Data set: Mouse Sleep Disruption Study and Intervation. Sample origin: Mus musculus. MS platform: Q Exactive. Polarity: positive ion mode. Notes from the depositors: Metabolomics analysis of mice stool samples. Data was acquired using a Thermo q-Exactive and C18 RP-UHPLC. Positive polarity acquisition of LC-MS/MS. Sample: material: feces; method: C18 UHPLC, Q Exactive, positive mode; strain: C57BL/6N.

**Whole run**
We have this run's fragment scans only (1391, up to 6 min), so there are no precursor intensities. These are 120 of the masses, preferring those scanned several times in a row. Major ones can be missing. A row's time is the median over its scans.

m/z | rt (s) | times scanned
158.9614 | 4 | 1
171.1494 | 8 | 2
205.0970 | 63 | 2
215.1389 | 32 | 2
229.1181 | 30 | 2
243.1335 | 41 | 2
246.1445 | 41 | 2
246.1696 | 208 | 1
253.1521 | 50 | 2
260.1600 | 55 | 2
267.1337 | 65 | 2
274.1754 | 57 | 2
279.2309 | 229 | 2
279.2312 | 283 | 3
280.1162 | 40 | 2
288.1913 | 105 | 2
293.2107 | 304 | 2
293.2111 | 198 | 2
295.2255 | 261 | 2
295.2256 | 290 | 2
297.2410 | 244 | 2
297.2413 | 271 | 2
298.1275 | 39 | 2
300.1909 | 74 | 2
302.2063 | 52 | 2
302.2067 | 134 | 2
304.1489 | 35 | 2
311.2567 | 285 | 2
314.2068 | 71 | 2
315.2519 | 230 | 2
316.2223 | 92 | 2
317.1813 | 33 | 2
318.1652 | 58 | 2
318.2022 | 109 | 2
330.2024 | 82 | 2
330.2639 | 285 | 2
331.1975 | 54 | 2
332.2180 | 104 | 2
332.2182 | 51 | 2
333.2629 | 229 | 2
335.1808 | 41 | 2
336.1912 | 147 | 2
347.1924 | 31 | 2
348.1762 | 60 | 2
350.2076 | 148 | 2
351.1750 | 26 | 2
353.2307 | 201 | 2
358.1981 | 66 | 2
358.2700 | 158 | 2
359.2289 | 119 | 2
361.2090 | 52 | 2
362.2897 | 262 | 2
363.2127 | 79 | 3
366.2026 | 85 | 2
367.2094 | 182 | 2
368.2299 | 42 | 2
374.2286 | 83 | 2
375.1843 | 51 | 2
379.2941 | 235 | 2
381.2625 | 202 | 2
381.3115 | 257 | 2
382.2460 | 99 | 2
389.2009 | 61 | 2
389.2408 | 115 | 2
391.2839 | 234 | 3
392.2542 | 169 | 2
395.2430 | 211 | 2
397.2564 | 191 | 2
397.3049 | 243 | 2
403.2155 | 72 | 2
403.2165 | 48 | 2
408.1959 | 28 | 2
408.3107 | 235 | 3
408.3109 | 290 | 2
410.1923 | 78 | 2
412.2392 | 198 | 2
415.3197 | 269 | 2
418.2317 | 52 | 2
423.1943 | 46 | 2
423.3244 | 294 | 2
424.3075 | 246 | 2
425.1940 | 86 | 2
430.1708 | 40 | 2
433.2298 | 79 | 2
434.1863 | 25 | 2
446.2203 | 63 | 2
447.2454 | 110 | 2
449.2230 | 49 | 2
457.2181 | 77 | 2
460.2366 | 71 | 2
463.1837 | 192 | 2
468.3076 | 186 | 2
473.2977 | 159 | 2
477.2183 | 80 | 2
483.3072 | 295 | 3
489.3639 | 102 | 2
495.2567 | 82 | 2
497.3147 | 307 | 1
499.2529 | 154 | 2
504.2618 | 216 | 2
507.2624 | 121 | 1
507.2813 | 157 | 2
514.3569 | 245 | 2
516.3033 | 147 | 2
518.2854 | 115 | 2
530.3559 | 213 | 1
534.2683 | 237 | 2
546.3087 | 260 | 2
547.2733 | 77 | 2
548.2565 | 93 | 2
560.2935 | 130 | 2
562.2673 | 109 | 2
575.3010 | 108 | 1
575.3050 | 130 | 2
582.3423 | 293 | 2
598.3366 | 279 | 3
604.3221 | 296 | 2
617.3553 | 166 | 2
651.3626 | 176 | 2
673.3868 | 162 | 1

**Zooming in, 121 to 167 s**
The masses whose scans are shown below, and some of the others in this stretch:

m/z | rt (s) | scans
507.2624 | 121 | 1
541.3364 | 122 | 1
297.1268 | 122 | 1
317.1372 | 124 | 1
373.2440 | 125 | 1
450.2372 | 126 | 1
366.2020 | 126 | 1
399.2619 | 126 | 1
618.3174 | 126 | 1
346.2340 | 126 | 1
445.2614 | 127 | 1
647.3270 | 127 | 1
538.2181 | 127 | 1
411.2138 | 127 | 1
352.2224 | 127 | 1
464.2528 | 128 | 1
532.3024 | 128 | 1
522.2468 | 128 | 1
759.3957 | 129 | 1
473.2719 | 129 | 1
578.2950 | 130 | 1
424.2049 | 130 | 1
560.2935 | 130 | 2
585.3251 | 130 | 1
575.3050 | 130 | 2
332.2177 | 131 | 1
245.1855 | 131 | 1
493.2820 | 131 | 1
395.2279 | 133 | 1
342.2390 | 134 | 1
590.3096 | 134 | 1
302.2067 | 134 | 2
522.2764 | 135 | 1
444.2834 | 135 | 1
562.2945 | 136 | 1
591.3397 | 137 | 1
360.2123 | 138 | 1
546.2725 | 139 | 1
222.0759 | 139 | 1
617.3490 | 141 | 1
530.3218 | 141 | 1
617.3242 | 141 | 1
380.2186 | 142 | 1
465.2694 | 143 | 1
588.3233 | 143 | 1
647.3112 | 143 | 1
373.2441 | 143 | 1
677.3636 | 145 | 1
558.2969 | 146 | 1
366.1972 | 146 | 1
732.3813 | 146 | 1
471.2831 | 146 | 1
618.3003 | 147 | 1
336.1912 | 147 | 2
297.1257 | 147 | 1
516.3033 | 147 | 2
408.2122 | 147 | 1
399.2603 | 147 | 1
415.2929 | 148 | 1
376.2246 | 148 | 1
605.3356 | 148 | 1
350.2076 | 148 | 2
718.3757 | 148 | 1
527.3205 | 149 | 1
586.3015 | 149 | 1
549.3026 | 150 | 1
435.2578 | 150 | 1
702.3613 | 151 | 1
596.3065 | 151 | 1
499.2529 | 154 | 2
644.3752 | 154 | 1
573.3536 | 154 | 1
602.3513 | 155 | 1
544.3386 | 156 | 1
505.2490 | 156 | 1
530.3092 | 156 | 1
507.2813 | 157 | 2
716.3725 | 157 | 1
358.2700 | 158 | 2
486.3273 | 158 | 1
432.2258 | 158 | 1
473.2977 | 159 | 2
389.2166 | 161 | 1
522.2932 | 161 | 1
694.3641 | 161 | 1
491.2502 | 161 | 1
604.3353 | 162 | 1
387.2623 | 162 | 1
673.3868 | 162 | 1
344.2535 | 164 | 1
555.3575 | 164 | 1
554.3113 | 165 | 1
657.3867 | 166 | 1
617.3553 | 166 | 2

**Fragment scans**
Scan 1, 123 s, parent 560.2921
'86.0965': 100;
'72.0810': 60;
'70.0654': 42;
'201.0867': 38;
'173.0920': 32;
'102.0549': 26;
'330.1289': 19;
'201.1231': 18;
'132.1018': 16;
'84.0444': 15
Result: C24H42N5O10+; most likely C24H41N5O10 as [M+H]+. No structure assigned. A better scan would help confirm this.
Fragment ions: m/z 70.0654 C4H8N+; m/z 72.0810 C4H10N+; m/z 84.0444 C4H6NO+; m/z 86.0965 C5H12N+; m/z 102.0549 C4H8NO2+; m/z 132.1018 C6H14NO2+; m/z 173.0920 C7H13N2O3+; m/z 201.0867 C8H13N2O4+; m/z 201.1231 C9H17N2O3+; m/z 330.1289 C13H20N3O7+

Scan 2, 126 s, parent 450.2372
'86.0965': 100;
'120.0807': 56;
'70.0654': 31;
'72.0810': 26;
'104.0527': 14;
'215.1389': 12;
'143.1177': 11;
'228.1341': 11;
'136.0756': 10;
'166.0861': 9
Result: Fragments with one fitting formula: 86.0965 C5H12N+, 72.0810 C4H10N+, 70.0654 C4H8N+. Possible markers: 86.0965 (leucine or isoleucine immonium), 70.0654 (proline immonium). Formula candidates: C26H32N3O4+ 0.21.

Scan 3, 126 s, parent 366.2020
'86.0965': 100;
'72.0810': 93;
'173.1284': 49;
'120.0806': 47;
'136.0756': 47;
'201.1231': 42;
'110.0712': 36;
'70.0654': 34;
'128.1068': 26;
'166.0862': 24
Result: Tentatively Ser-Ile-Phe, CCC(C)C(NC(=O)C(N)CO)C(=O)NC(Cc1ccccc1)C(=O)O or a related isomer (C18H27N3O5, [M+H]+).
Fragment ions: m/z 70.0654 C4H8N+; m/z 72.0810 C4H10N+; m/z 86.0965 C5H12N+; m/z 110.0712 C5H8N3+; m/z 128.1068 C7H14NO+; m/z 136.0756 C8H10NO+; m/z 166.0862 C9H12NO2+; m/z 173.1284 C8H17N2O2+ loss of C10H11NO3; m/z 201.1231 C9H17N2O3+ loss of C9H11NO2

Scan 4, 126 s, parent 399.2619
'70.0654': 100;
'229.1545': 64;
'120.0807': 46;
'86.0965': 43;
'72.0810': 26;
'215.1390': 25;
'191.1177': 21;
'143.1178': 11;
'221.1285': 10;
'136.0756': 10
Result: Tentatively CCC(C)C(NC(=O)C1CCCN1C(=O)C(NC(=O)C(C)N)C(C)C)C(=O)O or a related isomer (C19H34N4O5, [M+H]+).
Fragment ions: m/z 70.0654 C4H8N+; m/z 72.0810 C4H10N+; m/z 86.0965 C5H12N+; m/z 136.0756 C8H10NO+; m/z 143.1178 C7H15N2O+; m/z 191.1177 C11H15N2O+; m/z 215.1390 C10H19N2O3+ loss of C9H16N2O2; m/z 221.1285 C12H17N2O2+ loss of C7H18N2O3; m/z 229.1545 C11H21N2O3+ loss of C8H14N2O2
Chance of each structure for C19H34N4O5 [M+H]+: CCC(C)C(NC(=O)C1CCCN1C(=O)C(NC(=O)C(C)N)C(C)C)C(=O)O, p=0.12; CCC(C)C(NC(=O)C1CCCN1C(=O)C(C)NC(=O)C(N)C(C)C)C(=O)O (in silico), p=0.04; none of these, p=0.84

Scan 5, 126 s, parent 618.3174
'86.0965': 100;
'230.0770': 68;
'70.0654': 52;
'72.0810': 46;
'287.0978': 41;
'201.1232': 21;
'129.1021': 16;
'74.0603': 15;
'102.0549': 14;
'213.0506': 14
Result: Fragments with one fitting formula: 102.0549 C4H8NO2+, 86.0965 C5H12N+, 74.0603 C3H8NO+, 72.0810 C4H10N+, 70.0654 C4H8N+. Possible markers: 86.0965 (leucine or isoleucine immonium), 70.0654 (proline immonium).

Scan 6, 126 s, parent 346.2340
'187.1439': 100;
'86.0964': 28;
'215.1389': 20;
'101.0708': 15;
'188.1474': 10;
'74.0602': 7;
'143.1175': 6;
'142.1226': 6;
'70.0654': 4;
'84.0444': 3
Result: C16H32N3O5+; most likely C16H31N3O5 as [M+H]+. No structure assigned.
Fragment ions: m/z 70.0654 C4H8N+; m/z 74.0602 C3H8NO+; m/z 86.0964 C5H12N+; m/z 101.0708 C4H9N2O+; m/z 142.1226 C8H16NO+; m/z 143.1175 C7H15N2O+; m/z 187.1439 C9H19N2O2+ loss of C7H13NO3; m/z 215.1389 C10H19N2O3+ loss of C6H13NO2
Chance of each structure for C16H31N3O5 [M+H]+: Thr-Ile-Ile, CCC(C)C(NC(=O)C(NC(=O)C(N)C(C)O)C(C)CC)C(=O)O, p=0.13; Thr-Ile-Leu, CCC(C)C(NC(=O)C(N)C(C)O)C(=O)NC(CC(C)C)C(=O)O, p=0.07; Thr-Leu-Ile, CCC(C)C(NC(=O)C(CC(C)C)NC(=O)C(N)C(C)O)C(=O)O, p=0.05; none of these, p=0.75

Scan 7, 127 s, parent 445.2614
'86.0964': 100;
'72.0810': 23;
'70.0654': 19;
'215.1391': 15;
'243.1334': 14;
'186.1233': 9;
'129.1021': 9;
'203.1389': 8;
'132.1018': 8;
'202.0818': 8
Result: Fragments with one fitting formula: 86.0964 C5H12N+, 72.0810 C4H10N+, 70.0654 C4H8N+. Possible markers: 86.0964 (leucine or isoleucine immonium), 70.0654 (proline immonium).

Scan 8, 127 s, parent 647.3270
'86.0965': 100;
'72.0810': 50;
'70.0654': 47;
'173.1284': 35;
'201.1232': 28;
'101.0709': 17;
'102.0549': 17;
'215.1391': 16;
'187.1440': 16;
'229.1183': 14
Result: Fragments with one fitting formula: 102.0549 C4H8NO2+, 101.0709 C4H9N2O+, 86.0965 C5H12N+, 72.0810 C4H10N+, 70.0654 C4H8N+. Possible markers: 86.0965 (leucine or isoleucine immonium), 70.0654 (proline immonium).

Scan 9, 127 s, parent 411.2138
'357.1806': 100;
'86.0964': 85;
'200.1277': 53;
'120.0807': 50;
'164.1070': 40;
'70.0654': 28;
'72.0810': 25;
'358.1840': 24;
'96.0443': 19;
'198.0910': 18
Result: C20H31N2O7+; most likely C20H30N2O7 as [M+H]+. No structure assigned. A better scan would help confirm this.
Fragment ions: m/z 70.0654 C4H8N+; m/z 72.0810 C4H10N+; m/z 86.0964 C5H12N+; m/z 96.0443 C5H6NO+; m/z 164.1070 C10H14NO+; m/z 198.0910 C13H12NO+; m/z 200.1277 C10H18NO3+; m/z 357.1806 C20H25N2O4+ loss of 3 H2O

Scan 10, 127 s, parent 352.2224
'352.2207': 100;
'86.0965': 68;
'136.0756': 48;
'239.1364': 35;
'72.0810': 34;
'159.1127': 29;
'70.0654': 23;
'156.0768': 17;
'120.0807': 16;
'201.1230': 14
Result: C16H31N3NaO4+; most likely C16H31N3O4 as [M+Na]+. No structure assigned.
Fragment ions: m/z 70.0654 C4H8N+; m/z 72.0810 C4H10N+; m/z 86.0965 C5H12N+; m/z 136.0756 C8H10NO+; m/z 156.0768 C6H10N3O2+ loss of C10H21NaO2; m/z 159.1127 C7H15N2O2+ loss of C9H16NNaO2; m/z 201.1230 C9H17N2O3+ loss of C7H14NNaO; m/z 239.1364 C10H20N2NaO3+ loss of C6H11NO; m/z 352.2207 C16H31N3NaO4+ (precursor)
Chance of each structure for C16H31N3O4 [M+Na]+: Val-Val-Ile, CCC(C)C(NC(=O)C(NC(=O)C(N)C(C)C)C(C)C)C(=O)O, p=0.10; Val-Val-Leu, CC(C)CC(NC(=O)C(NC(=O)C(N)C(C)C)C(C)C)C(=O)O, p=0.03; none of these, p=0.87

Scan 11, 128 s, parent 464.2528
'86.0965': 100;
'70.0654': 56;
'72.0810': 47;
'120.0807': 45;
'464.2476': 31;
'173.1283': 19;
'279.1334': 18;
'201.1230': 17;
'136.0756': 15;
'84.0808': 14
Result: Fragments with one fitting formula: 86.0965 C5H12N+, 84.0808 C5H10N+, 72.0810 C4H10N+, 70.0654 C4H8N+. Possible markers: 86.0965 (leucine or isoleucine immonium), 70.0654 (proline immonium). Formula candidates: C27H34N3O4+ 0.26.

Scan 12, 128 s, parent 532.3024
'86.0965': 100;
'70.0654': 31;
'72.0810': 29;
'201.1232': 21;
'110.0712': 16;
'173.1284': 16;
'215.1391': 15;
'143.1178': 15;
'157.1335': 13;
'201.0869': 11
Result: Fragments with one fitting formula: 86.0965 C5H12N+, 72.0810 C4H10N+, 70.0654 C4H8N+. Possible markers: 86.0965 (leucine or isoleucine immonium), 70.0654 (proline immonium).

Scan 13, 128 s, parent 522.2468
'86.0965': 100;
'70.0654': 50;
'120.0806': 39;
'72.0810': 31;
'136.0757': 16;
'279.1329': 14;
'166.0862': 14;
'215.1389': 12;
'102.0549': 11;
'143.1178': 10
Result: Ion formula probably C25H36N3O9+. This spectrum alone may not be enough to confirm it.
Fragment ions: m/z 70.0654 C4H8N+; m/z 72.0810 C4H10N+; m/z 86.0965 C5H12N+; m/z 102.0549 C4H8NO2+; m/z 136.0757 C8H10NO+; m/z 143.1178 C7H15N2O+; m/z 166.0862 C9H12NO2+; m/z 215.1389 C10H19N2O3+; m/z 279.1329 C14H19N2O4+

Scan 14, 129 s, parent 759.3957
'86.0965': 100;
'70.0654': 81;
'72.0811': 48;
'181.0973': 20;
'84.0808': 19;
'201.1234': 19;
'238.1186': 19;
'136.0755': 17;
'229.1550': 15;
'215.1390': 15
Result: Fragments with one fitting formula: 86.0965 C5H12N+, 84.0808 C5H10N+, 72.0811 C4H10N+, 70.0654 C4H8N+. Possible markers: 86.0965 (leucine or isoleucine immonium), 84.0808 (lysine or pipecolate immonium), 70.0654 (proline immonium).

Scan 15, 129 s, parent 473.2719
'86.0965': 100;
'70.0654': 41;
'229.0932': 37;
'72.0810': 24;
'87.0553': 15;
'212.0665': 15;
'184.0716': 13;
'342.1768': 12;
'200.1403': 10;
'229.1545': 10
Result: C20H37N6O7+; most likely C20H36N6O7 as [M+H]+. No structure assigned.
Fragment ions: m/z 70.0654 C4H8N+; m/z 72.0810 C4H10N+; m/z 86.0965 C5H12N+; m/z 87.0553 C3H7N2O+; m/z 184.0716 C7H10N3O3+; m/z 212.0665 C8H10N3O4+; m/z 229.0932 C8H13N4O4+; m/z 229.1545 C11H21N2O3+; m/z 342.1768 C14H24N5O5+ loss of C6H13NO2

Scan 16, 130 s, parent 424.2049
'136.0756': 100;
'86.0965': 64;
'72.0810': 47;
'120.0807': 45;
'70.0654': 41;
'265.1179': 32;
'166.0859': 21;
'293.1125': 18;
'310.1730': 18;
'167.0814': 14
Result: Tentatively Tyr-Ile-Glu, CCC(C)C(NC(=O)C(N)Cc1ccc(O)cc1)C(=O)NC(CCC(=O)O)C(=O)O or a related isomer (C20H29N3O7, [M+H]+).
Fragment ions: m/z 70.0654 C4H8N+; m/z 72.0810 C4H10N+; m/z 86.0965 C5H12N+; m/z 136.0756 C8H10NO+; m/z 166.0859 C9H12NO2+; m/z 167.0814 C8H11N2O2+; m/z 265.1179 C13H17N2O4+ loss of C7H13NO3; m/z 293.1125 C14H17N2O5+ loss of C6H13NO2

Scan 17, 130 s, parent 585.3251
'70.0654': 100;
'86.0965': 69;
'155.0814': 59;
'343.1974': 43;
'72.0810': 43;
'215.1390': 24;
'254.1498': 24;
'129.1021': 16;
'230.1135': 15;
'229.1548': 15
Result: C26H45N6O9+; most likely C26H44N6O9 as [M+H]+. No structure assigned.
Fragment ions: m/z 70.0654 C4H8N+; m/z 72.0810 C4H10N+; m/z 86.0965 C5H12N+; m/z 155.0814 C7H11N2O2+; m/z 215.1390 C10H19N2O3+; m/z 229.1548 C11H21N2O3+; m/z 230.1135 C9H16N3O4+; m/z 254.1498 C12H20N3O3+

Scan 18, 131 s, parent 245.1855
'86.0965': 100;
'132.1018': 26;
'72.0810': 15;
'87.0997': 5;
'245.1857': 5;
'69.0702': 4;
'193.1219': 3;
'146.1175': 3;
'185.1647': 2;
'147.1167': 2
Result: [M+H]+ of H-Leu-Ile-OH (C12H24N2O3); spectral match. CCC(C)C(NC(=O)C(N)CC(C)C)C(=O)O No standard was run, so an isomer is possible.
Fragment ions: m/z 69.0702 C5H9+ loss of C7H16N2O3; m/z 72.0810 C4H10N+ loss of C8H15NO3; m/z 86.0965 C5H12N+ loss of C7H13NO3; m/z 132.1018 C6H14NO2+ loss of C6H11NO; m/z 146.1175 C7H16NO2+ loss of C5H9NO; m/z 185.1647 C10H21N2O+ loss of C2H4O2; m/z 245.1857 C12H25N2O3+ (precursor)

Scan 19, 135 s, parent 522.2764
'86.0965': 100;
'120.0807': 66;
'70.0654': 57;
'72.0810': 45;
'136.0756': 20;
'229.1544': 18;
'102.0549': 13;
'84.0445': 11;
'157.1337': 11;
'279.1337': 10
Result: Ion formula probably C24H37N6O7+. What was isolated is the M+1 isotope of that ion.

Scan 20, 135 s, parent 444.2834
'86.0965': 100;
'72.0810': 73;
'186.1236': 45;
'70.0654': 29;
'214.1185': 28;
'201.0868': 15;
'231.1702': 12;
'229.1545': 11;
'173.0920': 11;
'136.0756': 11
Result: C20H38N5O6+; most likely C20H37N5O6 as [M+H]+. No structure assigned.
Fragment ions: m/z 70.0654 C4H8N+; m/z 72.0810 C4H10N+; m/z 86.0965 C5H12N+; m/z 136.0756 C8H10NO+; m/z 173.0920 C7H13N2O3+; m/z 186.1236 C8H16N3O2+; m/z 201.0868 C8H13N2O4+; m/z 214.1185 C9H16N3O3+; m/z 229.1545 C11H21N2O3+; m/z 231.1702 C11H23N2O3+

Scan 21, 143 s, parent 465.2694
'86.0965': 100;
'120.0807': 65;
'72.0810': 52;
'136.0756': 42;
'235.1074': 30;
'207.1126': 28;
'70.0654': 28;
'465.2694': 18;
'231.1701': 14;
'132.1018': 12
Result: C23H37N4O6+; most likely C23H36N4O6 as [M+H]+. No structure assigned.
Fragment ions: m/z 70.0654 C4H8N+; m/z 72.0810 C4H10N+; m/z 86.0965 C5H12N+; m/z 132.1018 C6H14NO2+; m/z 136.0756 C8H10NO+; m/z 207.1126 C11H15N2O2+; m/z 231.1701 C11H23N2O3+; m/z 235.1074 C12H15N2O3+; m/z 465.2694 C23H37N4O6+ (precursor)

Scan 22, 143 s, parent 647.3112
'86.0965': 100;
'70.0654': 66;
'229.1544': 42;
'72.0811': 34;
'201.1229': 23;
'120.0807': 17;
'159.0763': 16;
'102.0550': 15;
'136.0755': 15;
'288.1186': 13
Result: Fragments with one fitting formula: 159.0763 C6H11N2O3+, 102.0550 C4H8NO2+, 86.0965 C5H12N+, 72.0811 C4H10N+, 70.0654 C4H8N+. Possible markers: 86.0965 (leucine or isoleucine immonium), 70.0654 (proline immonium).

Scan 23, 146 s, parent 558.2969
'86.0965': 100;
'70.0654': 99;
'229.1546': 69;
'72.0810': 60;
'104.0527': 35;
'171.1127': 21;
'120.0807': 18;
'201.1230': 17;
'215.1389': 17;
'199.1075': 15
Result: C25H44N5O7S+; most likely C25H43N5O7S as [M+H]+. No structure assigned.
Fragment ions: m/z 70.0654 C4H8N+; m/z 72.0810 C4H10N+; m/z 86.0965 C5H12N+; m/z 104.0527 C4H10NS+; m/z 171.1127 C8H15N2O2+; m/z 199.1075 C9H15N2O3+; m/z 201.1230 C9H17N2O3+; m/z 215.1389 C10H19N2O3+; m/z 229.1546 C11H21N2O3+
Chance of each structure for C25H43N5O7S [M+H]+: CCC(C)C(NC(=O)C1CCCN1C(=O)C(CCSC)NC(=O)C1CCCN1C(=O)C(N)C(C)O)C(=O)O (in silico), p=0.18; none of these, p=0.82

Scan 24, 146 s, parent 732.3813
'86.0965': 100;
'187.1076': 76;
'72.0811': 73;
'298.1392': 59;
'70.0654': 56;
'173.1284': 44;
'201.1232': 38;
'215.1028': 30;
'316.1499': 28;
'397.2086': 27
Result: Fragments with one fitting formula: 86.0965 C5H12N+, 72.0811 C4H10N+, 70.0654 C4H8N+. Possible markers: 86.0965 (leucine or isoleucine immonium), 70.0654 (proline immonium).

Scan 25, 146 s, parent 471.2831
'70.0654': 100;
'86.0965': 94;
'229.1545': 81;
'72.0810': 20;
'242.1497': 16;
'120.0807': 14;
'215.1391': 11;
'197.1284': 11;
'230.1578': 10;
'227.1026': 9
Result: Ion formula C22H39N4O7+; adduct and structure open.
Fragment ions: m/z 70.0654 C4H8N+; m/z 72.0810 C4H10N+; m/z 86.0965 C5H12N+; m/z 197.1284 C10H17N2O2+; m/z 215.1391 C10H19N2O3+; m/z 227.1026 C10H15N2O4+; m/z 229.1545 C11H21N2O3+; m/z 242.1497 C11H20N3O3+

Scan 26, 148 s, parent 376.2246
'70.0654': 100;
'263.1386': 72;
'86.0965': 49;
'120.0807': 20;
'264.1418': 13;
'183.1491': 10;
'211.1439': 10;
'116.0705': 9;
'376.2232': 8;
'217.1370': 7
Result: C20H30N3O4+; most likely C20H29N3O4 as [M+H]+. No structure assigned.
Fragment ions: m/z 70.0654 C4H8N+; m/z 86.0965 C5H12N+; m/z 116.0705 C5H10NO2+; m/z 183.1491 C10H19N2O+ loss of C10H11NO3; m/z 211.1439 C11H19N2O2+ loss of C9H11NO2; m/z 263.1386 C14H19N2O3+ loss of C6H11NO; m/z 376.2232 C20H30N3O4+ (precursor)

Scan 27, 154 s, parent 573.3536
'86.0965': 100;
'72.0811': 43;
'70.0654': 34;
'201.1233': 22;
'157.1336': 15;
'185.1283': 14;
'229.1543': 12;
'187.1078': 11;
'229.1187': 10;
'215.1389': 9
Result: Ion formula probably C29H53N2O7S+. This spectrum alone may not be enough to confirm it.
Fragment ions: m/z 70.0654 C4H8N+; m/z 72.0811 C4H10N+; m/z 86.0965 C5H12N+; m/z 157.1336 C8H17N2O+; m/z 185.1283 C9H17N2O2+; m/z 187.1078 C8H15N2O3+; m/z 201.1233 C9H17N2O3+; m/z 215.1389 C10H19N2O3+; m/z 229.1187 C10H17N2O4+; m/z 229.1543 C11H21N2O3+

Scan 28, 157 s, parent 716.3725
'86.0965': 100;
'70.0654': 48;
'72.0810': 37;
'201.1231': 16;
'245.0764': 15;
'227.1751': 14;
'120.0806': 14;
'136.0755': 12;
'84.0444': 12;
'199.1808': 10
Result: Fragments with one fitting formula: 86.0965 C5H12N+, 84.0444 C4H6NO+, 72.0810 C4H10N+, 70.0654 C4H8N+. Possible markers: 86.0965 (leucine or isoleucine immonium), 70.0654 (proline immonium).

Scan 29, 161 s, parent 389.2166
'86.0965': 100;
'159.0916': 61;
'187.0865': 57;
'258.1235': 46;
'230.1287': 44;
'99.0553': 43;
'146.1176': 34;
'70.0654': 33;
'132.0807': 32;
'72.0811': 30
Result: Tentatively CCC(C)C(NC(=O)C(Cc1c[nH]c2ccccc12)NC(=O)C(C)N)C(=O)O or a related isomer (C20H28N4O4, [M+H]+).
Fragment ions: m/z 70.0654 C4H8N+; m/z 72.0811 C4H10N+; m/z 86.0965 C5H12N+; m/z 99.0553 C4H7N2O+; m/z 132.0807 C9H10N+; m/z 146.1176 C7H16NO2+; m/z 159.0916 C10H11N2+; m/z 187.0865 C11H11N2O+; m/z 230.1287 C13H16N3O+ loss of C7H13NO3; m/z 258.1235 C14H16N3O2+ loss of C6H13NO2

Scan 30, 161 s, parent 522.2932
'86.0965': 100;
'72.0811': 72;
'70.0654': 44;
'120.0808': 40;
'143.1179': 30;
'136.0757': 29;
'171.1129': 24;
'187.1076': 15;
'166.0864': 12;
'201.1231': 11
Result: Ion formula probably C25H40N5O7+.
Fragment ions: m/z 70.0654 C4H8N+; m/z 72.0811 C4H10N+; m/z 86.0965 C5H12N+; m/z 136.0757 C8H10NO+; m/z 143.1179 C7H15N2O+; m/z 166.0864 C9H12NO2+; m/z 171.1129 C8H15N2O2+; m/z 187.1076 C8H15N2O3+; m/z 201.1231 C9H17N2O3+

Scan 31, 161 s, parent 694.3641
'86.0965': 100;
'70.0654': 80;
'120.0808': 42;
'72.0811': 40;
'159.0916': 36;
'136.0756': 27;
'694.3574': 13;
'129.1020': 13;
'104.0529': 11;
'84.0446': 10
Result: Fragments with one fitting formula: 159.0916 C10H11N2+, 86.0965 C5H12N+, 84.0446 C4H6NO+, 72.0811 C4H10N+, 70.0654 C4H8N+. Possible markers: 159.0916 (tryptophan immonium), 86.0965 (leucine or isoleucine immonium), 70.0654 (proline immonium).

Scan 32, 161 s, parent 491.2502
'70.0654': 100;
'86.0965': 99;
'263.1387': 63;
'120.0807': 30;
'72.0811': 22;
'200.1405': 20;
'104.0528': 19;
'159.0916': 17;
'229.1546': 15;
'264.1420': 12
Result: C24H35N4O7+; most likely C24H34N4O7 as [M+H]+. No structure assigned.
Fragment ions: m/z 70.0654 C4H8N+; m/z 72.0811 C4H10N+; m/z 86.0965 C5H12N+; m/z 159.0916 C10H11N2+; m/z 229.1546 C11H21N2O3+; m/z 263.1387 C14H19N2O3+
Chance of each structure for C24H34N4O7 [M+H]+: CCC(C)C(NC(=O)C(N)CC(=O)O)C(=O)N1CCCC1C(=O)NC(Cc1ccccc1)C(=O)O, p=0.07; CC(C)CC(N)C(=O)NC(CC(=O)O)C(=O)N1CCCC1C(=O)NC(Cc1ccccc1)C(=O)O (in silico), p=0.03; none of these, p=0.90

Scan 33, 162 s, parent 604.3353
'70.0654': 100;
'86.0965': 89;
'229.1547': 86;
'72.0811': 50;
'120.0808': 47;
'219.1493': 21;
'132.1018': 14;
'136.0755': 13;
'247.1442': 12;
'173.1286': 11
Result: Ion formula C30H46N5O8+; adduct and structure open. Likely class: Polypeptides. A better scan would help confirm this.
Fragment ions: m/z 70.0654 C4H8N+; m/z 72.0811 C4H10N+; m/z 86.0965 C5H12N+; m/z 132.1018 C6H14NO2+; m/z 136.0755 C8H10NO+; m/z 173.1286 C8H17N2O2+; m/z 219.1493 C13H19N2O+; m/z 229.1547 C11H21N2O3+; m/z 247.1442 C14H19N2O2+

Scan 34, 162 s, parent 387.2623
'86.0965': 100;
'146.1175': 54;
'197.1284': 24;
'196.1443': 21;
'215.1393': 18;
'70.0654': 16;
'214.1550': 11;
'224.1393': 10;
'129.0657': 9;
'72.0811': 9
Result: Ion formula probably C18H35N4O5+. A better scan would help confirm this.
Fragment ions: m/z 70.0654 C4H8N+; m/z 72.0811 C4H10N+; m/z 86.0965 C5H12N+; m/z 129.0657 C5H9N2O2+; m/z 146.1175 C7H16NO2+; m/z 196.1443 C10H18N3O+ loss of C8H17NO4; m/z 197.1284 C10H17N2O2+ loss of C8H18N2O3; m/z 214.1550 C10H20N3O2+ loss of C8H15NO3; m/z 215.1393 C10H19N2O3+ loss of C8H16N2O2; m/z 224.1393 C11H18N3O2+ loss of C7H17NO3

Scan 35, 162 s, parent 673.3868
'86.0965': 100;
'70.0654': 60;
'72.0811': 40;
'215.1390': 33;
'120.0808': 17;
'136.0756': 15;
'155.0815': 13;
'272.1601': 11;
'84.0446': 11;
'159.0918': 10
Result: Fragments with one fitting formula: 159.0918 C10H11N2+, 86.0965 C5H12N+, 84.0446 C4H6NO+, 72.0811 C4H10N+, 70.0654 C4H8N+. Possible markers: 86.0965 (leucine or isoleucine immonium), 70.0654 (proline immonium).

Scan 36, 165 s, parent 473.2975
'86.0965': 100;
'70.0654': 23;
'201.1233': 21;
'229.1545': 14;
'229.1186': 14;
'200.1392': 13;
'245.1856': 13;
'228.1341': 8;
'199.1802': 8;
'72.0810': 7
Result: Ion formula probably C22H41N4O7+.
Fragment ions: m/z 70.0654 C4H8N+; m/z 72.0810 C4H10N+; m/z 86.0965 C5H12N+; m/z 199.1802 C11H23N2O+; m/z 200.1392 C9H18N3O2+; m/z 201.1233 C9H17N2O3+; m/z 228.1341 C10H18N3O3+; m/z 229.1186 C10H17N2O4+; m/z 229.1545 C11H21N2O3+; m/z 245.1856 C12H25N2O3+

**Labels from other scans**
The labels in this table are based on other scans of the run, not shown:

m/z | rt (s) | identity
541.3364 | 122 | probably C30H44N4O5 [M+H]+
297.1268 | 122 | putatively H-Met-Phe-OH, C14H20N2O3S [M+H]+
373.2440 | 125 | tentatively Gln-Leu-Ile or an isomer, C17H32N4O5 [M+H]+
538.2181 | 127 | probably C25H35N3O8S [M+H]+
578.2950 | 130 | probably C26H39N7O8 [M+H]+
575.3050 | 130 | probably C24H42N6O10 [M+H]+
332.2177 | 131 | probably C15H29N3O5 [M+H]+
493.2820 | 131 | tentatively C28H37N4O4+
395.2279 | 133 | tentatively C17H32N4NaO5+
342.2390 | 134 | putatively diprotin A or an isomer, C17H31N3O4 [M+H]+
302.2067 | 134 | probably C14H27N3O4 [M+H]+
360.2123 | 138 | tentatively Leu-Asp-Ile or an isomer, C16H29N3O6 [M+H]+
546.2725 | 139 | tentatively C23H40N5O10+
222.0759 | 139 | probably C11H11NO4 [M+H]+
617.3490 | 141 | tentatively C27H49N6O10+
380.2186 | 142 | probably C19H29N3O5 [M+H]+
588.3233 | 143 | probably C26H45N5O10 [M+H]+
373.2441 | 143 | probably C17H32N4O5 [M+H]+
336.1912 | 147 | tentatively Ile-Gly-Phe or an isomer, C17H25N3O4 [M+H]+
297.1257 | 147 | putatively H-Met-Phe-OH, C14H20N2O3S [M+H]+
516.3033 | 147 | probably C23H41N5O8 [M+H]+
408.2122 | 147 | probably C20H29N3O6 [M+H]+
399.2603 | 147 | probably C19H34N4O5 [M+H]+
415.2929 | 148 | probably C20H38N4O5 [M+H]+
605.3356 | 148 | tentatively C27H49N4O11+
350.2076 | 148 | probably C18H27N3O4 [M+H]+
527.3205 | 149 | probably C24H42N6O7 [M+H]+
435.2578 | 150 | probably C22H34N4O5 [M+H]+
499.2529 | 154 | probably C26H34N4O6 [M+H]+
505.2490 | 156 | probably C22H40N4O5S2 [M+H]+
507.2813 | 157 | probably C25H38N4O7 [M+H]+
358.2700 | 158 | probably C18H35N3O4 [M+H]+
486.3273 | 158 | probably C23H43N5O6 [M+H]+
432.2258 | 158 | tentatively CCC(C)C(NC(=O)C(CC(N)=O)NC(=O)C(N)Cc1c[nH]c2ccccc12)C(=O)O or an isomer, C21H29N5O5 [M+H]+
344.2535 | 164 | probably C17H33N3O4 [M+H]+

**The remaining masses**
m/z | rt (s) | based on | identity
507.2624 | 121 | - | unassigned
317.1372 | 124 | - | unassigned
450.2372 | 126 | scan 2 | unassigned
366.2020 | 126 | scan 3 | tentatively Ser-Ile-Phe or an isomer, C18H27N3O5 [M+H]+
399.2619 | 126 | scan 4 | tentatively CCC(C)C(NC(=O)C1CCCN1C(=O)C(NC(=O)C(C)N)C(C)C)C(=O)O or an isomer, C19H34N4O5 [M+H]+
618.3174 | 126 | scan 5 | unassigned
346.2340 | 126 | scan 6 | probably C16H31N3O5 [M+H]+
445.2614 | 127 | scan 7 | unassigned
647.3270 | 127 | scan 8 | unassigned
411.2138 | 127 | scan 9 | probably C20H30N2O7 [M+H]+
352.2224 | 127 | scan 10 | probably C16H31N3O4 [M+Na]+
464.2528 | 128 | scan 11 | unassigned
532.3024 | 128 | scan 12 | unassigned
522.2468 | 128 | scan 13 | tentatively C25H36N3O9+
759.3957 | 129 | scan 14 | unassigned
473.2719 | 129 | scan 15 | probably C20H36N6O7 [M+H]+
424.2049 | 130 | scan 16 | tentatively Tyr-Ile-Glu or an isomer, C20H29N3O7 [M+H]+
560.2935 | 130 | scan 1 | probably C24H41N5O10 [M+H]+
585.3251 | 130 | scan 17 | probably C26H44N6O9 [M+H]+
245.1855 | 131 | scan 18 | putatively H-Leu-Ile-OH or an isomer, C12H24N2O3 [M+H]+
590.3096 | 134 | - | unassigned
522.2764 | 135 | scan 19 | perhaps an isotope peak of C24H37N6O7+
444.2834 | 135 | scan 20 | probably C20H37N5O6 [M+H]+
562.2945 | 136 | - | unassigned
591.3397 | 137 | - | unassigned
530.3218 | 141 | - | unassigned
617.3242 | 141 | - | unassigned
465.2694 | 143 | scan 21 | probably C23H36N4O6 [M+H]+
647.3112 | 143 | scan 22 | unassigned
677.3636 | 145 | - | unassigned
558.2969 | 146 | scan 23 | probably C25H43N5O7S [M+H]+
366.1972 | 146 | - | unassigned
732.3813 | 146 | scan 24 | unassigned
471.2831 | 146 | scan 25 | C22H39N4O7+
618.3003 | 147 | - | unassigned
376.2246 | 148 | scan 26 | probably C20H29N3O4 [M+H]+
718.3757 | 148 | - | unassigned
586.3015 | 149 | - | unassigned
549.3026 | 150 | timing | probably [M+Na]+ of the molecule that gives 527.3205 (C24H42N6O7)
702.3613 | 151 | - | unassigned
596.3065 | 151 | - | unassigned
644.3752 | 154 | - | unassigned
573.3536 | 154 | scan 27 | tentatively C29H53N2O7S+
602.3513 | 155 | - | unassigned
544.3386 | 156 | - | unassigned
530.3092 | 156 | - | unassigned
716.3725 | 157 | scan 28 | unassigned
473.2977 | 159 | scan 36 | tentatively C22H41N4O7+
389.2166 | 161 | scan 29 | tentatively CCC(C)C(NC(=O)C(Cc1c[nH]c2ccccc12)NC(=O)C(C)N)C(=O)O or an isomer, C20H28N4O4 [M+H]+
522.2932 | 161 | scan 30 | tentatively C25H40N5O7+
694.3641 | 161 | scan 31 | unassigned
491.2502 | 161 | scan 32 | probably C24H34N4O7 [M+H]+
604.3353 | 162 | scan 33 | probably C30H46N5O8+
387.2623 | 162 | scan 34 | tentatively C18H35N4O5+
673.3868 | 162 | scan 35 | unassigned
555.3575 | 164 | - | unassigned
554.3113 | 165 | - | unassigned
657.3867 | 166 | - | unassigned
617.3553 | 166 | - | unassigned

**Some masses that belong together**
- At 149 s, 2 masses probably come from one molecule, C24H42N6O7: 527.3205 [M+H]+ and 549.3026 [M+Na]+.